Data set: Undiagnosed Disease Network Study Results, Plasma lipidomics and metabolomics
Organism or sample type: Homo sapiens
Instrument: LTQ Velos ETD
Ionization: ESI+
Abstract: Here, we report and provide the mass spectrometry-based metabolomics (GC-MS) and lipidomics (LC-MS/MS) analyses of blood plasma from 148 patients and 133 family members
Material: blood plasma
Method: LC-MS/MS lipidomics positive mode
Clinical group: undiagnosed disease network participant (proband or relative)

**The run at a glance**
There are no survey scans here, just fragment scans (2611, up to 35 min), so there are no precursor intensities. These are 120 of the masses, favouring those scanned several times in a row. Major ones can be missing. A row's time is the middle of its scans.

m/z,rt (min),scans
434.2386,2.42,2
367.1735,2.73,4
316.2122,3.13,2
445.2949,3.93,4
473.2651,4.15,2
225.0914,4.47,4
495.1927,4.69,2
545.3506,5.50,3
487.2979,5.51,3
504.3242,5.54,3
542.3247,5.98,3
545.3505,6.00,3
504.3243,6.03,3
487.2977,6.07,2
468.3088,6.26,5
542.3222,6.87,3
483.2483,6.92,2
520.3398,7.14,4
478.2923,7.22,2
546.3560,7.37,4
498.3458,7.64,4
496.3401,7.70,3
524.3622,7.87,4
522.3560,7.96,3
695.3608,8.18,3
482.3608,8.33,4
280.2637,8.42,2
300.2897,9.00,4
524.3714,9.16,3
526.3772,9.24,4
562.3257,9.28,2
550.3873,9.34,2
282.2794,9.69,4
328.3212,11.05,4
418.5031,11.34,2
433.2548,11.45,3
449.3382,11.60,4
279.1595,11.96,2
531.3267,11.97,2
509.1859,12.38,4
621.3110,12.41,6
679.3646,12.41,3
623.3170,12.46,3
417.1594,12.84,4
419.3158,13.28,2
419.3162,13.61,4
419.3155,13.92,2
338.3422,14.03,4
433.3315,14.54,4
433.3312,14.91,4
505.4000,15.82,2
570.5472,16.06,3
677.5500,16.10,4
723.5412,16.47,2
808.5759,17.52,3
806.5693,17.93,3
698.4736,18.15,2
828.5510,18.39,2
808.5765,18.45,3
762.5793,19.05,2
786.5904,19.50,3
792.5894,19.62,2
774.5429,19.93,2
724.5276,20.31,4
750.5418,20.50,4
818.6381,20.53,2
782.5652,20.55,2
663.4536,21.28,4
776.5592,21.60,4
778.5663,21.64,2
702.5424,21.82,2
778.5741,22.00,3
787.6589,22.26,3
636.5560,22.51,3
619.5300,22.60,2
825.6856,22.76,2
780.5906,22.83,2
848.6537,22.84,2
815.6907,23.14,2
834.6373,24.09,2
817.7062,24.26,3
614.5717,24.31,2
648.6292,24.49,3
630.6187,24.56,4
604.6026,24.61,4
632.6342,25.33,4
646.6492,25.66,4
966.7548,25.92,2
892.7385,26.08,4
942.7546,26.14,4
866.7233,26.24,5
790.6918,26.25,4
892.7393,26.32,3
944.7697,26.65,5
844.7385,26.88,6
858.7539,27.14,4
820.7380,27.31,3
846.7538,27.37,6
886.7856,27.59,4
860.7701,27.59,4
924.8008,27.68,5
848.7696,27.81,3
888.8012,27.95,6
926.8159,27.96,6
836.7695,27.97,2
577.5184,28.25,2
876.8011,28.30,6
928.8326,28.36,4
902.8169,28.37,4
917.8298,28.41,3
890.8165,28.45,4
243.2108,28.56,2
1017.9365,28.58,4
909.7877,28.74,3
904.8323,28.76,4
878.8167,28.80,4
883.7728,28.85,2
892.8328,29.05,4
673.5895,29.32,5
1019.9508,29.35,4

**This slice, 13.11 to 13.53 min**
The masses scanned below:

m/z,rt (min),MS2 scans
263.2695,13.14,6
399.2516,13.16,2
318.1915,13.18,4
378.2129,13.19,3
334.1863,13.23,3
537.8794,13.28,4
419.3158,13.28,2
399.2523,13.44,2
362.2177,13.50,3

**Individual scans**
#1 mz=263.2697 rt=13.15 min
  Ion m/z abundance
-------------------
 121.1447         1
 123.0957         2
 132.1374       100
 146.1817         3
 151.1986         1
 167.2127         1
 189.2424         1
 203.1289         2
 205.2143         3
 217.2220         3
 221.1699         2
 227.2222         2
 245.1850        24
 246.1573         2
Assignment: Ion formula probably C14H35N2O2+. This scan alone may not settle the call.

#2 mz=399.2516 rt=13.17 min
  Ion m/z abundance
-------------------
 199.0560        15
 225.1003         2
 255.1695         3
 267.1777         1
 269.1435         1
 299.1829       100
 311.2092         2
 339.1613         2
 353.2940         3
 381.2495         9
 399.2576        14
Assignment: Ion formula C18H40O7P+; adduct and structure open. This scan alone may not settle the call.

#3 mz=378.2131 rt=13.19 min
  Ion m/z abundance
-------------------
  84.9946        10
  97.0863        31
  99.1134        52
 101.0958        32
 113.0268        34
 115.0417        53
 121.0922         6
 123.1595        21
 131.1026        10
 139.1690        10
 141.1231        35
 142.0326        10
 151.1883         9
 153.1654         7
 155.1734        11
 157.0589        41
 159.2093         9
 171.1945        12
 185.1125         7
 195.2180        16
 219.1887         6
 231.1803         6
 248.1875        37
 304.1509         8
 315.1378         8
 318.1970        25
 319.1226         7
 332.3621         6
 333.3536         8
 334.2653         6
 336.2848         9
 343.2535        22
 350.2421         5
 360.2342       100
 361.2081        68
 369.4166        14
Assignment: Ion formula probably C17H32NO8+. This scan alone may not settle the call.

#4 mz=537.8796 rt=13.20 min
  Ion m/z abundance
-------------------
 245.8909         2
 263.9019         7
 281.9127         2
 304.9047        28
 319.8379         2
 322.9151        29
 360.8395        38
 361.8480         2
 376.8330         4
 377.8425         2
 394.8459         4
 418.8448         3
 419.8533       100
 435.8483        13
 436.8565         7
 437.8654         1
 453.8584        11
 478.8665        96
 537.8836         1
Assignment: Likely inorganic or metal-containing ion. Estimated probability 0.80.

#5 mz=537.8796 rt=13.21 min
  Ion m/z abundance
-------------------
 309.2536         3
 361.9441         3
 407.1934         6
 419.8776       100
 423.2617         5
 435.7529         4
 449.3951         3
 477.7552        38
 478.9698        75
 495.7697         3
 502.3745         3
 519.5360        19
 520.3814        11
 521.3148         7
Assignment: Likely inorganic or metal-containing ion. Estimated probability 0.65.

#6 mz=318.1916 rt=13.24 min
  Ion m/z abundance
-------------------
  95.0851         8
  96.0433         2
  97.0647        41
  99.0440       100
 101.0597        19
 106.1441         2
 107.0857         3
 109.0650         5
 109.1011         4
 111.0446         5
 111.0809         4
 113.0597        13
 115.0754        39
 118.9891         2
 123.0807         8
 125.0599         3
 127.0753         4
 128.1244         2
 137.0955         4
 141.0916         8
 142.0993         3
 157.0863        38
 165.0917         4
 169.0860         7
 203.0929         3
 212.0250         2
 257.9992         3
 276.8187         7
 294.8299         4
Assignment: Likely formula C15H24O6 ([M+NH4]+, ion C15H28NO6+). Estimated probability 0.88.
Chance of each structure for C15H24O6 [M+NH4]+: CC=COC1C(C2COC(C)(C)O2)OC2OC(C)(C)OC21 11%; other 89%
Assigned peaks: 95.0851 C7H11+; 97.0647 C6H9O+; 99.0440 C5H7O2+; 101.0597 C5H9O2+; 109.0650 C7H9O+; 109.1011 C8H13+; 111.0446 C6H7O2+; 111.0809 C7H11O+; 113.0597 C6H9O2+; 115.0754 C6H11O2+; 123.0807 C8H11O+; 137.0955 C9H13O+; 141.0916 C8H13O2+; 157.0863 C8H13O3+; 165.0917 C10H13O2+; 169.0860 C9H13O3+

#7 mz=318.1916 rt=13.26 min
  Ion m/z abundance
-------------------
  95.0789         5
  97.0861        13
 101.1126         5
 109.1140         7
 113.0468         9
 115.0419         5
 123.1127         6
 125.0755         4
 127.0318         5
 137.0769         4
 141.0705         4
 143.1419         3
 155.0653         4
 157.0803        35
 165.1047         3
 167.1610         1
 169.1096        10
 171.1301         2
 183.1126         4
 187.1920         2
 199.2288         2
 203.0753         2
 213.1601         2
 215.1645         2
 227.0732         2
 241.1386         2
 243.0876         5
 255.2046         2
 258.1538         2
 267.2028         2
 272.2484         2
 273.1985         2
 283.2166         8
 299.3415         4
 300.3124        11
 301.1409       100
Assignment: Ion formula C15H28NO6+; adduct and structure open. This scan alone may not settle the call. Much of the strong signal is not assigned to this ion.

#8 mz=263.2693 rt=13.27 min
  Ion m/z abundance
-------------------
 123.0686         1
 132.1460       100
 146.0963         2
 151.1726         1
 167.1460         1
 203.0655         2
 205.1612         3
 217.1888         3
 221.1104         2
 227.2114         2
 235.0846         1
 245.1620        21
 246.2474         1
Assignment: Ion formula probably C14H35N2O2+. This scan alone may not settle the call. Much of the strong signal is not assigned to this ion.

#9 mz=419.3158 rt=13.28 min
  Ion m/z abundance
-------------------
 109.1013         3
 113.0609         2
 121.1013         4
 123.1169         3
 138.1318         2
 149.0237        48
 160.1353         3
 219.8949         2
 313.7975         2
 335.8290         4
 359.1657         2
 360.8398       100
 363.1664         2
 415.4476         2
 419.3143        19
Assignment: Likely formula C26H42O4 ([M+H]+, ion C26H43O4+).

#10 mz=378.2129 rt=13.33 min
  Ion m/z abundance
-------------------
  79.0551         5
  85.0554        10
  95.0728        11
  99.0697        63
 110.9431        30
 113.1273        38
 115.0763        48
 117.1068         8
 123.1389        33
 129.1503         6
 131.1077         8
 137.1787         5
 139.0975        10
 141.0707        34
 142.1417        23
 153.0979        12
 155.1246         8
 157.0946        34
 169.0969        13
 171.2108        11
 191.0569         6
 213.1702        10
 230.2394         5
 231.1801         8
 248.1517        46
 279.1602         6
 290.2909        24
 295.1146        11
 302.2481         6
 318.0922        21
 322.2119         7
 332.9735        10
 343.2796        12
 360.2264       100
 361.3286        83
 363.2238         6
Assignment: Ion formula probably C17H32NO8+. This scan alone may not settle the call.

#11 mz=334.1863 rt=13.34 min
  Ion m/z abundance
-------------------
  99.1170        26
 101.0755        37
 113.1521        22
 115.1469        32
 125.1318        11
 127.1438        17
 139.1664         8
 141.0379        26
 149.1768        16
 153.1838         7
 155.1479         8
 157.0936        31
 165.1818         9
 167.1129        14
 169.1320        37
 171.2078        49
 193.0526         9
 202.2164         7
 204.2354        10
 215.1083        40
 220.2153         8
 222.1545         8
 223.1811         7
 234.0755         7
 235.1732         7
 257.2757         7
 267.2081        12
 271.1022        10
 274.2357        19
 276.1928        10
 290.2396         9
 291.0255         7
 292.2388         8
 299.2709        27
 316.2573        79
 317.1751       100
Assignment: Low-mass fragments fit 125.1318 C9H17+, 99.1170 C7H15+.

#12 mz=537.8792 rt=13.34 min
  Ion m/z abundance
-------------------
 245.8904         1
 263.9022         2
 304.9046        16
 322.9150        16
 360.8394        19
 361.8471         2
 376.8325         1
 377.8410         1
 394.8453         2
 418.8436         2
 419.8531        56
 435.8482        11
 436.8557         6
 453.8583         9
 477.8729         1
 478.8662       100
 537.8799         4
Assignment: Likely inorganic or metal-containing ion. Estimated probability 0.80.

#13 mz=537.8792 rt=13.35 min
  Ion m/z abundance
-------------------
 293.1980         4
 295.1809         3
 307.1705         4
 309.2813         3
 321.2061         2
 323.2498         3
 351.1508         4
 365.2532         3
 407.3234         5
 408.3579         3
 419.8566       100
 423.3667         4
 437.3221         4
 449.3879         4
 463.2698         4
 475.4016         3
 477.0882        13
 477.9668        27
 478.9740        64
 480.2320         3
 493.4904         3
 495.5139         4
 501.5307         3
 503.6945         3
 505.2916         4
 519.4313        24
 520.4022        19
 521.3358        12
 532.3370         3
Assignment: Likely inorganic or metal-containing ion. This scan alone may not settle the call. Estimated probability 0.78.

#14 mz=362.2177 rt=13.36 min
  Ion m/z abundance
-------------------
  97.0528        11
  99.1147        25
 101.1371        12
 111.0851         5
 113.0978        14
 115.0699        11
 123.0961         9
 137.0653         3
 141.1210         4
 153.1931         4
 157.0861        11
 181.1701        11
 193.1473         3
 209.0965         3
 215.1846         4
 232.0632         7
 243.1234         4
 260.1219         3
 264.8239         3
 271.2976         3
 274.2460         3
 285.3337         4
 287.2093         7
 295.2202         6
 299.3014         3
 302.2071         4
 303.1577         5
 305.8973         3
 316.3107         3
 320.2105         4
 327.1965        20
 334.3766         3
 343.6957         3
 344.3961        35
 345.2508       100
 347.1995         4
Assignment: Ion formula C17H32NO7+; adduct and structure open. This scan alone may not settle the call.

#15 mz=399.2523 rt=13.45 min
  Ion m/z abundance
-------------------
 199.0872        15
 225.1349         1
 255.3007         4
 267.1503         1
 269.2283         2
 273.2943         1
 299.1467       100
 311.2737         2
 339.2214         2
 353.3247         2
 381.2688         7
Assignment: Ion formula C18H40O7P+; adduct and structure open. This scan alone may not settle the call. Much of the strong signal is not assigned to this ion.

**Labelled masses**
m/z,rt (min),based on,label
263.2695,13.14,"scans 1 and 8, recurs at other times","tentatively C14H35N2O2+ (perhaps background, or a peak's tail)"
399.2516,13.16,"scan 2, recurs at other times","probably C18H40O7P+ (perhaps background, or a peak's tail)"
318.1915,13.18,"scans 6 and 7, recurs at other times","probably C15H24O6 [M+NH4]+ (perhaps background, or a peak's tail)"
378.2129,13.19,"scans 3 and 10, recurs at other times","tentatively C17H32NO8+ (perhaps background, or a peak's tail)"
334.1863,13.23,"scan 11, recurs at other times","not assigned (perhaps background, or a peak's tail)"
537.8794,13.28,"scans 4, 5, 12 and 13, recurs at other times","probably an inorganic or metal-containing ion (perhaps background, or a peak's tail)"
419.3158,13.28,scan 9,probably C26H42O4 [M+H]+
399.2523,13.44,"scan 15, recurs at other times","probably C18H40O7P+ (the spectrum may be mixed) (perhaps background, or a peak's tail)"
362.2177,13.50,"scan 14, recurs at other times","probably C17H32NO7+ (perhaps background, or a peak's tail)"